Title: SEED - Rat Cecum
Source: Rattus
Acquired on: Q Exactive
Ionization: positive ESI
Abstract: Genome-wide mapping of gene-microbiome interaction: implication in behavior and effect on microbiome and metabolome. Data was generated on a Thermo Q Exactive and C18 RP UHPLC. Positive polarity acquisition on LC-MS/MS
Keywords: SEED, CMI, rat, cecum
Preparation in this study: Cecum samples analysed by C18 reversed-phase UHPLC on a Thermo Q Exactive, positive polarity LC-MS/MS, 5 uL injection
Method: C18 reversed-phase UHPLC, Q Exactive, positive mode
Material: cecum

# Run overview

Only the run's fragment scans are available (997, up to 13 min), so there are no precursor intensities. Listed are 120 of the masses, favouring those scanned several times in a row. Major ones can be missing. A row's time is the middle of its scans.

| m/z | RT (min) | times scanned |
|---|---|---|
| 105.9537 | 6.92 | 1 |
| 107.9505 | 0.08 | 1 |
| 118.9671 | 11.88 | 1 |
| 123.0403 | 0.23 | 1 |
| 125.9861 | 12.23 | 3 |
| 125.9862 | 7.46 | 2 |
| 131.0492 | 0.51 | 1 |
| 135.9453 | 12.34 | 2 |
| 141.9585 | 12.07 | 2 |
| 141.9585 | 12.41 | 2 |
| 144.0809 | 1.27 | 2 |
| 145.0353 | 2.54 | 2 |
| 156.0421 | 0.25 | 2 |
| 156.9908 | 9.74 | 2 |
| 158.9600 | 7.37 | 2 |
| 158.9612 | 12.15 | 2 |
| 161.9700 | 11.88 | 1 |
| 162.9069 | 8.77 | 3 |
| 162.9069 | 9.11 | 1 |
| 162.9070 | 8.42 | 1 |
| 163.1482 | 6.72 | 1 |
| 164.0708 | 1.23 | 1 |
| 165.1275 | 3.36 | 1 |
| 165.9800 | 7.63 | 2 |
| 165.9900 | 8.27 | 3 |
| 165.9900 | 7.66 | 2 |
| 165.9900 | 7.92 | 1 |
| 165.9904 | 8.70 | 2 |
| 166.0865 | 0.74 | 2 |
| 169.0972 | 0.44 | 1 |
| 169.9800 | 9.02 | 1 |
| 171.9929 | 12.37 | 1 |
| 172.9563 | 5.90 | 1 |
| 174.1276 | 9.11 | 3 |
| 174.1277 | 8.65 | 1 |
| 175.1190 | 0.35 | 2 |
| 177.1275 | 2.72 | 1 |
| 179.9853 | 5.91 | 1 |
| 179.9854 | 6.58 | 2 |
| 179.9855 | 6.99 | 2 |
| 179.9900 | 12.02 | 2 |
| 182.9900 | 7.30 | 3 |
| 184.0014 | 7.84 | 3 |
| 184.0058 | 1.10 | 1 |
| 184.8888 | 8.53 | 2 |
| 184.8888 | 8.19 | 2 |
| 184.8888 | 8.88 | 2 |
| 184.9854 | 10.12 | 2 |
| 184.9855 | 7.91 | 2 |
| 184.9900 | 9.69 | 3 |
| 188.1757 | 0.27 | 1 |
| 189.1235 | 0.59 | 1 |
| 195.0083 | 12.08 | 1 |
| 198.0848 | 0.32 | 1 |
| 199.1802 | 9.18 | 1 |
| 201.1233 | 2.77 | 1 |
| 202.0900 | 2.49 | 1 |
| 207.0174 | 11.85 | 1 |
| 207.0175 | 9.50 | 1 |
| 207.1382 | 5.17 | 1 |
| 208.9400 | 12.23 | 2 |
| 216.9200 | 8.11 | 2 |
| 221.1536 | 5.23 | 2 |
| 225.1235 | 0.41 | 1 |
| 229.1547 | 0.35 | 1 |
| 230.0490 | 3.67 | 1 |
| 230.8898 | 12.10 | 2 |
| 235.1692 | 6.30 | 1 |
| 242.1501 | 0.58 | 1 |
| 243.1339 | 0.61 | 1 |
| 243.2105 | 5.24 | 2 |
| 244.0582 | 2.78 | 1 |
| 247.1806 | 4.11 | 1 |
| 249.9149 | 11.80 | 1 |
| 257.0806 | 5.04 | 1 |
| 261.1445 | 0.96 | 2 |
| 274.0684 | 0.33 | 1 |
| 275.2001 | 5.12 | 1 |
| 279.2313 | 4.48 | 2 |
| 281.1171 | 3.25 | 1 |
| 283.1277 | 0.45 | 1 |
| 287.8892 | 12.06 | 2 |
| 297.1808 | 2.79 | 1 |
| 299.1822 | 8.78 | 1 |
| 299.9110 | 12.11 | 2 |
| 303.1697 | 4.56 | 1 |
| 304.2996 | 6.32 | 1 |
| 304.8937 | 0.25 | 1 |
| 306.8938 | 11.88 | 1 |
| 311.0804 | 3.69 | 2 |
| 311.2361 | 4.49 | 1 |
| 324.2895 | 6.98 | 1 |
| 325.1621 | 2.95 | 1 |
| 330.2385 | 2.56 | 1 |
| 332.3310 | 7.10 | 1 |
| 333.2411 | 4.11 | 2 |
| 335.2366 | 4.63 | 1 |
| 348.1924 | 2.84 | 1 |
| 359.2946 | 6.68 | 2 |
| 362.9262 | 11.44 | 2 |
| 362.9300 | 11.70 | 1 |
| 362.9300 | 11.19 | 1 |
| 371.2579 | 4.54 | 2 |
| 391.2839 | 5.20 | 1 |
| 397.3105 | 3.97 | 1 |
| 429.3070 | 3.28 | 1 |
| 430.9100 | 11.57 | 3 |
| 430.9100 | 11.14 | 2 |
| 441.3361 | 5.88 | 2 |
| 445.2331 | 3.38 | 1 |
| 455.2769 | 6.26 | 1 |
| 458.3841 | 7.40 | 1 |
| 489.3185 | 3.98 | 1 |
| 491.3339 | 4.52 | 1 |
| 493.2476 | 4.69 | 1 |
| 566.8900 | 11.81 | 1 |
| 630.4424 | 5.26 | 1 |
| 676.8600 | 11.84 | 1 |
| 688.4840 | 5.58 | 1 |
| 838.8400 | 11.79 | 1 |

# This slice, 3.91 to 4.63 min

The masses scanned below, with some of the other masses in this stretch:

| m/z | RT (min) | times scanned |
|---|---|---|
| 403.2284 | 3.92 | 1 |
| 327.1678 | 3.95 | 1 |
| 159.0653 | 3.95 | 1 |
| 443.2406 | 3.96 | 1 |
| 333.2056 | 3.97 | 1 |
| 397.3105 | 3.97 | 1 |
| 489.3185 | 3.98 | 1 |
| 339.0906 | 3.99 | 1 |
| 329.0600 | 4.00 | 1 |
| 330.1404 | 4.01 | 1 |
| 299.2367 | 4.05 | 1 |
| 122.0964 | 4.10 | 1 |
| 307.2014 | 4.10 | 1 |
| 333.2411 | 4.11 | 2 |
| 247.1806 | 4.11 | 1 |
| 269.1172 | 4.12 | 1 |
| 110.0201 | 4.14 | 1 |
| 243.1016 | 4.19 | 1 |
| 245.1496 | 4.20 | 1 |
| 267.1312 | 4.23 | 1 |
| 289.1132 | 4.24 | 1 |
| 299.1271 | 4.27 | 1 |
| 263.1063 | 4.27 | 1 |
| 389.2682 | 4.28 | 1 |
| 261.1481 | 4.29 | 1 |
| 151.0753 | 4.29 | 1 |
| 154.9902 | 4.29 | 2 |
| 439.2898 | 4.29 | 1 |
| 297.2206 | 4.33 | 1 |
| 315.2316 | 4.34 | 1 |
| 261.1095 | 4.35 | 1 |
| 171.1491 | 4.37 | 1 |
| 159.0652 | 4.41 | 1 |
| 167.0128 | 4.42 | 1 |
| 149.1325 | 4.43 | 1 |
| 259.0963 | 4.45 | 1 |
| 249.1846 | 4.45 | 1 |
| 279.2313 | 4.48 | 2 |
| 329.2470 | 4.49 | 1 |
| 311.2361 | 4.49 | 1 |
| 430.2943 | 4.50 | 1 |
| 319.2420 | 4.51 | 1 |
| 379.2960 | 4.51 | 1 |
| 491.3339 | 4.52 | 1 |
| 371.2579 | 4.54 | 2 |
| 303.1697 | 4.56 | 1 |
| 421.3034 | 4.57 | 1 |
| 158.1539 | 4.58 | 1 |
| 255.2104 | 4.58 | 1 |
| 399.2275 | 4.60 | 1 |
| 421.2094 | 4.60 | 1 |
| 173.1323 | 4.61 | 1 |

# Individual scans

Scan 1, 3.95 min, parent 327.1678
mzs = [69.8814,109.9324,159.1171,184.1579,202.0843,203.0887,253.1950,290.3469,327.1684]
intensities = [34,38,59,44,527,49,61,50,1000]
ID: Ion C17H24N2NaO3+, likely [M+Na]+ of C17H24N2O3; structure open. A better scan would help confirm this. Confidence 0.77.
Assigned peaks: m/z 327.1684 C17H24N2NaO3+ (precursor); m/z 202.0843 C10H13NNaO2+; m/z 159.1171 C12H15+

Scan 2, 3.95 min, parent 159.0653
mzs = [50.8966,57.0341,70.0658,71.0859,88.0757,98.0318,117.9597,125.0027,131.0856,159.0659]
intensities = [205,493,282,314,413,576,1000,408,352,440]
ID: Low-mass fragments fit 71.0859 C5H11+, 57.0341 C3H5O+. Formula: undetermined. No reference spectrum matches.

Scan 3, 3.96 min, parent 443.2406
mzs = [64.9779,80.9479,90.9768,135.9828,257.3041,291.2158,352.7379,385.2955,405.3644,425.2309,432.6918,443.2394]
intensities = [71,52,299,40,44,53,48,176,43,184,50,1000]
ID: Best ion formula, uncertain: C24H36NaO6+. A better scan would help confirm this.

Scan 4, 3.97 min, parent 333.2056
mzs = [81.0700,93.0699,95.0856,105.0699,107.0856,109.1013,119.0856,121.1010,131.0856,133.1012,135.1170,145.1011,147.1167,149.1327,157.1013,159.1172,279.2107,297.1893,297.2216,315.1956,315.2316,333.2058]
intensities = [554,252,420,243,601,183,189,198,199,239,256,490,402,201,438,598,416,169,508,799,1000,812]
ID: Best ion formula, uncertain: C20H29O4+. Confidence 0.76.
Assigned peaks: m/z 333.2058 C20H29O4+ (precursor); m/z 315.1956 C20H27O3+ (loss of H2O); m/z 159.1172 C12H15+; m/z 157.1013 C12H13+; m/z 149.1327 C11H17+; m/z 147.1167 C11H15+; m/z 145.1011 C11H13+; m/z 135.1170 C10H15+; m/z 133.1012 C10H13+; m/z 131.0856 C10H11+; m/z 121.1010 C9H13+; m/z 119.0856 C9H11+; m/z 109.1013 C8H13+; m/z 107.0856 C8H11+; m/z 105.0699 C8H9+; m/z 95.0856 C7H11+; m/z 93.0699 C7H9+; m/z 81.0700 C6H9+

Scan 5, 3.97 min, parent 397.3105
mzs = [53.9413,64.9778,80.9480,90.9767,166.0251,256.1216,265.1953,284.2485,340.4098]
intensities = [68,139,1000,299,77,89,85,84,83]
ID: Ion formula C27H41O2+; adduct and structure open. A better scan would help confirm this. Much of the strong signal is not assigned to this ion.

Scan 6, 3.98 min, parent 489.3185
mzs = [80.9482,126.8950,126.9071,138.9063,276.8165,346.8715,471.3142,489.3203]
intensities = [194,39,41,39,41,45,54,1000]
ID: Best ion formula, uncertain: C29H45O6+. A better scan would help confirm this.

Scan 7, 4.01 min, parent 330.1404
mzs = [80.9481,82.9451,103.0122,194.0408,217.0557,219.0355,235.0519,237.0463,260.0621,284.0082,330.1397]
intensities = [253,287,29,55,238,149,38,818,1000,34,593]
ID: Ion formula C12H20N5O6+; adduct and structure open. This ion alone may not settle the call.

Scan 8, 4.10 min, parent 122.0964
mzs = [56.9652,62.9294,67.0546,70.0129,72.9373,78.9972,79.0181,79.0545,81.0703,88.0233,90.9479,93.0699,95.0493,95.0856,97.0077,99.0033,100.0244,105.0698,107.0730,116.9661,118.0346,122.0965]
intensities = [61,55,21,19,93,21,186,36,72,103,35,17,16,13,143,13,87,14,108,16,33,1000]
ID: Ion formula C8H12N+; adduct and structure open.

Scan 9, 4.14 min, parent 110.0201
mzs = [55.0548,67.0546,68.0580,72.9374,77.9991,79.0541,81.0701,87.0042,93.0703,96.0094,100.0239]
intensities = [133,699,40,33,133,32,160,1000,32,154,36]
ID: Likely inorganic or metal-containing ion. A better scan would help confirm this. Confidence 0.90.

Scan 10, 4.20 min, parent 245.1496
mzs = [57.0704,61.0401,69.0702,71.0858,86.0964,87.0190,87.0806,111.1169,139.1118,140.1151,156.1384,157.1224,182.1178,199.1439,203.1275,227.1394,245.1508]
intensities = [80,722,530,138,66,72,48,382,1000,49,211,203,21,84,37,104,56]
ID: [M+H]+ of C11H20N2O4; best candidate, uncertain: 2-(carbamoylcarbamoyl)-2-ethyl-3-methylhexanoic acid, CCCC(C)C(CC)(C(=O)O)C(=O)NC(N)=O. Confidence 0.67.
Assigned peaks: m/z 245.1508 C11H21N2O4+ (precursor); m/z 227.1394 C11H19N2O3+ (loss of H2O); m/z 199.1439 C10H19N2O2+ (loss of CH2O2); m/z 157.1224 C9H17O2+ (loss of C2H4N2O2); m/z 156.1384 C9H18NO+ (loss of C2H3NO3); m/z 139.1118 C9H15O+; m/z 111.1169 C8H15+; m/z 87.0806 C5H11O+; m/z 87.0190 C2H3N2O2+; m/z 86.0964 C5H12N+; m/z 71.0858 C5H11+; m/z 69.0702 C5H9+; m/z 57.0704 C4H9+
Candidates for C11H20N2O4 [M+H]+, with the chance of each: 2-(carbamoylcarbamoyl)-2-ethyl-3-methylhexanoic acid, CCCC(C)C(CC)(C(=O)O)C(=O)NC(N)=O, p=0.67; none of these, p=0.33

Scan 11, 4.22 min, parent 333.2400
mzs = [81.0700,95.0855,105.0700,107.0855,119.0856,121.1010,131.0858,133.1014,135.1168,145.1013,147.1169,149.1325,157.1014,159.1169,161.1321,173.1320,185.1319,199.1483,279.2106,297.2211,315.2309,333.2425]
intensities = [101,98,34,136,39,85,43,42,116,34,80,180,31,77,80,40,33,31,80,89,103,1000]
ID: Mass differences fit H2O to 315.2309. Low-mass fragments fit 173.1320 C13H17+, 149.1325 C11H17+, 135.1168 C10H15+, 133.1014 C10H13+, 131.0858 C10H11+, 121.1010 C9H13+, 119.0856 C9H11+, 107.0855 C8H11+, 105.0700 C8H9+, 95.0855 C7H11+, 81.0700 C6H9+. Candidate ion formulas, none certain: C19H34NaO3+, score 0.13. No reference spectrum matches.

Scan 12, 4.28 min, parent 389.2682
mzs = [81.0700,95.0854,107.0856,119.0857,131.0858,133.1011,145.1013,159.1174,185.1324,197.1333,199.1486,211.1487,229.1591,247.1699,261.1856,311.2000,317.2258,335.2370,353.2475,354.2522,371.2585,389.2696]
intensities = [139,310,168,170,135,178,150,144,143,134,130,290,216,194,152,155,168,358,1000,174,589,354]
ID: Ion C24H37O4+, likely [M+H-2H2O]+ of C24H40O6; structure open. Confidence 0.82.
Assigned peaks: m/z 389.2696 C24H37O4+ (precursor); m/z 371.2585 C24H35O3+ (loss of H2O); m/z 353.2475 C24H33O2+ (loss of 2 H2O); m/z 335.2370 C24H31O+ (loss of 3 H2O); m/z 317.2258 C24H29+; m/z 311.2000 C21H27O2+; m/z 261.1856 C17H25O2+; m/z 247.1699 C16H23O2+; m/z 229.1591 C16H21O+; m/z 211.1487 C16H19+; m/z 199.1486 C15H19+; m/z 197.1333 C15H17+; m/z 185.1324 C14H17+; m/z 159.1174 C12H15+; m/z 145.1013 C11H13+; m/z 133.1011 C10H13+; m/z 131.0858 C10H11+; m/z 119.0857 C9H11+; m/z 107.0856 C8H11+; m/z 95.0854 C7H11+; m/z 81.0700 C6H9+
Candidates, with the chance of each: 3beta,7alpha,12alpha-Trihydroxychol-5-en-24-oic Acid, CC(CCC(=O)O)C1CCC2C3C(O)C=C4CC(O)CCC4(C)C3CC(O)C12C as [M+H-H2O]+, p=0.11; CC(CCC(=O)O)C1CCC2C3C(O)C(O)C4CC(O)CCC4(C)C3CC(O)C12C as [M+H-2H2O]+, p=0.05; CC(CCC(=O)O)C1CCC2C3C(=O)C(O)C4CC(O)CCC4(C)C3CCC12C as [M+H-H2O]+, p=0.04; none of these, p=0.80

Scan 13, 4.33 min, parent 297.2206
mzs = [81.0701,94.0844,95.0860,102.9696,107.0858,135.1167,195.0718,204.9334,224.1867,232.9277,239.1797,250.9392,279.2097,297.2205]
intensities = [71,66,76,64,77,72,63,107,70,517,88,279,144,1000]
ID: Ion formula C21H29O+; adduct and structure open. A better scan would help confirm this.

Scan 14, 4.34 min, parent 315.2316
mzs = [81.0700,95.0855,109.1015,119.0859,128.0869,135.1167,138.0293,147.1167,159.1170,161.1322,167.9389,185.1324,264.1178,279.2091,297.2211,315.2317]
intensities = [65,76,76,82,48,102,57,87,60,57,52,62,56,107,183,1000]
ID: Ion formula C21H31O2+; adduct and structure open. Confidence 0.99.
Assigned peaks: m/z 315.2317 C21H31O2+ (precursor); m/z 297.2211 C21H29O+ (loss of H2O); m/z 185.1324 C14H17+; m/z 161.1322 C12H17+; m/z 159.1170 C12H15+; m/z 147.1167 C11H15+; m/z 135.1167 C10H15+; m/z 119.0859 C9H11+; m/z 109.1015 C8H13+; m/z 95.0855 C7H11+; m/z 81.0700 C6H9+
Candidates, with the chance of each: oxymetholone, CC12CC(=CO)C(=O)CC1CCC1C2CCC2(C)C1CCC2(C)O as [M+H-H2O]+, p=0.23; CC12CCC3C(CC=C4C5CC=CC43CCC5O)C1CCC2O as [M+H]+, p=0.10; 3alpha-Hydroxytibolone, C#CC1(O)CCC2C3C(C)CC4=C(CCC(O)C4)C3CCC21C as [M+H]+, p=0.06; CC(=O)C1=CCC2C3CCC4CC5OC5CC4(C)C3CCC12C as [M+H]+, p=0.04; none of these, p=0.57

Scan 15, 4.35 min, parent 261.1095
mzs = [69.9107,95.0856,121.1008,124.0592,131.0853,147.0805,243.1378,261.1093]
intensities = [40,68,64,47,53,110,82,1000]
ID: Ion C13H18NaO4+, likely [M+Na]+ of C13H18O4; structure open. A better scan would help confirm this. Confidence 0.71.
Assigned peaks: m/z 261.1093 C13H18NaO4+ (precursor); m/z 147.0805 C10H11O+; m/z 131.0853 C10H11+; m/z 121.1008 C9H13+; m/z 95.0856 C7H11+

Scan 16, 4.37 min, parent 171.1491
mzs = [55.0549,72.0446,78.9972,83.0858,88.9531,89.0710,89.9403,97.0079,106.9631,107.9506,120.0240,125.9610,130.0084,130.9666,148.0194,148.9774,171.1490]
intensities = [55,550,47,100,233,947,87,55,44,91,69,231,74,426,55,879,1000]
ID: [M+H]+ of C9H18N2O; best candidate, uncertain: 3-Cyclohexyl-1,1-dimethylurea, CN(C)C(=O)NC1CCCCC1.

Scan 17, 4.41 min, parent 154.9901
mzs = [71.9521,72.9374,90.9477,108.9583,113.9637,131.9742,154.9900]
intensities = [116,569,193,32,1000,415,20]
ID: Likely inorganic or metal-containing ion. Confidence 0.80.

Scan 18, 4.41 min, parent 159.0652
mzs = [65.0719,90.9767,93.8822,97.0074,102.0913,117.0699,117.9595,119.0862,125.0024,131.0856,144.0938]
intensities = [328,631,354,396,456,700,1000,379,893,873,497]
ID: Likely inorganic or metal-containing ion. A better scan would help confirm this. Confidence 0.78.

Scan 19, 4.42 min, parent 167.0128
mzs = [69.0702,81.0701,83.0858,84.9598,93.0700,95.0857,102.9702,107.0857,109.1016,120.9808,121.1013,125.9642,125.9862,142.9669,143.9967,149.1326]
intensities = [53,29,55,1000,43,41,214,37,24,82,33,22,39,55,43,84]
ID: Probably not a sample metabolite as such: calcium adduct ion, CaC5H7N2O2+. Confidence 0.52.

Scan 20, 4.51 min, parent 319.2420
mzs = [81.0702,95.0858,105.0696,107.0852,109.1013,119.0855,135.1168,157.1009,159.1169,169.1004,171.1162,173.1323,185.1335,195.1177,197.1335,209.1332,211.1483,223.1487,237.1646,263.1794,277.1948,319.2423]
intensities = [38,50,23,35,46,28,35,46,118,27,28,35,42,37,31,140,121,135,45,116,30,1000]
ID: Best ion formula, uncertain: C24H31+. Confidence 0.72.
Assigned peaks: m/z 319.2423 C24H31+ (precursor); m/z 277.1948 C21H25+ (loss of C3H6); m/z 263.1794 C20H23+ (loss of C4H8); m/z 237.1646 C18H21+ (loss of C6H10); m/z 223.1487 C17H19+ (loss of C7H12); m/z 211.1483 C16H19+; m/z 209.1332 C16H17+; m/z 197.1335 C15H17+; m/z 195.1177 C15H15+; m/z 185.1335 C14H17+; m/z 173.1323 C13H17+; m/z 171.1162 C13H15+; m/z 169.1004 C13H13+; m/z 159.1169 C12H15+; m/z 157.1009 C12H13+; m/z 135.1168 C10H15+; m/z 119.0855 C9H11+; m/z 109.1013 C8H13+; m/z 107.0852 C8H11+; m/z 105.0696 C8H9+; m/z 95.0858 C7H11+; m/z 81.0702 C6H9+

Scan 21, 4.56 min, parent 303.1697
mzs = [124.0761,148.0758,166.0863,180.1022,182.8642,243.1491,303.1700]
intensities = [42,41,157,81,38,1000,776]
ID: [M+H]+ of C17H22N2O3; a weak lead is CCC1=C(C)C(=O)NC1=Cc1[nH]c(C)c(CCC(=O)O)c1C or something close to it. Confidence 0.51.
Assigned peaks: m/z 303.1700 C17H23N2O3+ (precursor); m/z 243.1491 C15H19N2O+ (loss of C2H4O2); m/z 180.1022 C10H14NO2+; m/z 166.0863 C9H12NO2+; m/z 148.0758 C9H10NO+; m/z 124.0761 C7H10NO+
Candidates for C17H22N2O3 [M+H]+, with the chance of each: CCC1=C(C)C(=O)NC1=Cc1[nH]c(C)c(CCC(=O)O)c1C, p=0.29; CCC1=C(CC)C(=Cc2[nH]cc(CCC(=O)O)c2C)NC1=O, p=0.05; CCC1=C(C)C(=O)NC1=Cc1cc(C)c(CCCC(=O)O)[nH]1, p=0.04; none of these, p=0.62

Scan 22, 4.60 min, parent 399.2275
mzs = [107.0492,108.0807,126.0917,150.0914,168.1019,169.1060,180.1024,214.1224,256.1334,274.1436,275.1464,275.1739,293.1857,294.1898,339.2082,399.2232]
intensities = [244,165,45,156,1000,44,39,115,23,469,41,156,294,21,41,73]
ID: Ion C23H31N2O4+, likely [M+H]+ of C23H30N2O4; structure open. Confidence 0.85.
Assigned peaks: m/z 399.2232 C23H31N2O4+ (precursor); m/z 339.2082 C21H27N2O2+ (loss of C2H4O2); m/z 293.1857 C16H25N2O3+; m/z 274.1436 C16H20NO3+; m/z 214.1224 C14H16NO+; m/z 168.1019 C9H14NO2+; m/z 150.0914 C9H12NO+; m/z 126.0917 C7H12NO+; m/z 108.0807 C7H10N+; m/z 107.0492 C7H7O+

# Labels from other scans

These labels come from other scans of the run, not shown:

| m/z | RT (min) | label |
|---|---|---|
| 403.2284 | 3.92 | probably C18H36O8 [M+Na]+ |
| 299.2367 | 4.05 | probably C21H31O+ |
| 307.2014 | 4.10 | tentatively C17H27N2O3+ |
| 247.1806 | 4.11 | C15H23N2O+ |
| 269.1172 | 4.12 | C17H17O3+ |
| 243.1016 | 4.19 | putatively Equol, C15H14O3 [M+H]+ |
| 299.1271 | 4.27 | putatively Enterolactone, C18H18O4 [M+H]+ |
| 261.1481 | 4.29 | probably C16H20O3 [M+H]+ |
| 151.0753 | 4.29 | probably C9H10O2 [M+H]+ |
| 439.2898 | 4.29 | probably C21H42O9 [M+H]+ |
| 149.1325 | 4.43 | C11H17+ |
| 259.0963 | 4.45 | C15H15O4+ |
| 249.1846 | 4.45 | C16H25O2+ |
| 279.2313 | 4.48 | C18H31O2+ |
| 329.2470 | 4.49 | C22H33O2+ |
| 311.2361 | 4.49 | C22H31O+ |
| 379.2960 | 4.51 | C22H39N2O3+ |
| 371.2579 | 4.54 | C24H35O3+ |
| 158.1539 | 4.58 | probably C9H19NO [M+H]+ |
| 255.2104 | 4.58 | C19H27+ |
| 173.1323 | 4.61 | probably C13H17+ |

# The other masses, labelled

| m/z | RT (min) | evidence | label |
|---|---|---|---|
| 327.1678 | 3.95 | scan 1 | probably C17H24N2O3 [M+Na]+ |
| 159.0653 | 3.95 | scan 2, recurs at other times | unlabelled (perhaps background, or a peak's tail) |
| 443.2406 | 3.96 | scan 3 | tentatively C24H36NaO6+ |
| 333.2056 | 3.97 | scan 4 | tentatively C20H29O4+ |
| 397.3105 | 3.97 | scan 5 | probably C27H41O2+ (the spectrum may be mixed) |
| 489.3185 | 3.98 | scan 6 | tentatively C29H45O6+ |
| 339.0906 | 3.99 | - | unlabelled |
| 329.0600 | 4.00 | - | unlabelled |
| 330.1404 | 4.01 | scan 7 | probably C12H20N5O6+ |
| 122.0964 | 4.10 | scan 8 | probably C8H12N+ |
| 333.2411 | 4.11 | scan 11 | unlabelled |
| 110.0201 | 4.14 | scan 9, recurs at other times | probably an inorganic or metal-containing ion (perhaps background, or a peak's tail) |
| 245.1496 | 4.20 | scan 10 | tentatively 2-(carbamoylcarbamoyl)-2-ethyl-3-methylhexanoic acid, C11H20N2O4 [M+H]+ |
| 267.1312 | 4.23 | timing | probably [M+Na]+ of the molecule that gives 245.1496 (C11H20N2O4) |
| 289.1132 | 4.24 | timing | probably [M+2Na-H]+ of the molecule that gives 245.1496 (C11H20N2O4) |
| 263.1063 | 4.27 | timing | probably [M+H-2H2O]+ of the molecule that gives 299.1271 (putatively Enterolactone) |
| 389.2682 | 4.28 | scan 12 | probably C24H40O6 [M+H-2H2O]+ |
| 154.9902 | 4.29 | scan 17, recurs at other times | probably an inorganic or metal-containing ion (perhaps background, or a peak's tail) |
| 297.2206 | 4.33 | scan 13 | probably C21H29O+ |
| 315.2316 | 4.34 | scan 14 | C21H31O2+ |
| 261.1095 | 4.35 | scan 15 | probably C13H18O4 [M+Na]+ |
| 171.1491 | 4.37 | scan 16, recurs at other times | tentatively 3-Cyclohexyl-1,1-dimethylurea, C9H18N2O [M+H]+ (perhaps background, or a peak's tail) |
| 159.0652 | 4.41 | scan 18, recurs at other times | probably an inorganic or metal-containing ion (perhaps background, or a peak's tail) |
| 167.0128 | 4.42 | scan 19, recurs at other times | probably a calcium adduct ion (perhaps background, or a peak's tail) |
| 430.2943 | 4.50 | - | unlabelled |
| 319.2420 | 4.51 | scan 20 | tentatively C24H31+ |
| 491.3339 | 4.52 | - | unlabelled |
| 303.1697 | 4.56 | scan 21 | tentatively CCC1=C(C)C(=O)NC1=Cc1[nH]c(C)c(CCC(=O)O)c1C or an isomer, C17H22N2O3 [M+H]+ |
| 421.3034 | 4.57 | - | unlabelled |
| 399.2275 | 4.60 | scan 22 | probably C23H30N2O4 [M+H]+ |
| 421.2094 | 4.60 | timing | probably [M+Na]+ of the molecule that gives 399.2275 (C23H30N2O4) |

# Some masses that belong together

- At 4.20 min, 3 masses probably come from one molecule, tentatively 2-(carbamoylcarbamoyl)-2-ethyl-3-methylhexanoic acid (C11H20N2O4): 245.1496 [M+H]+, 267.1312 [M+Na]+ and 289.1132 [M+2Na-H]+.
- At 4.27 min, 2 masses probably come from one molecule, putatively Enterolactone (C18H18O4): 299.1271 [M+H]+ and 263.1063 [M+H-2H2O]+.
- At 4.60 min, 2 masses probably come from one molecule, C23H30N2O4: 399.2275 [M+H]+ and 421.2094 [M+Na]+.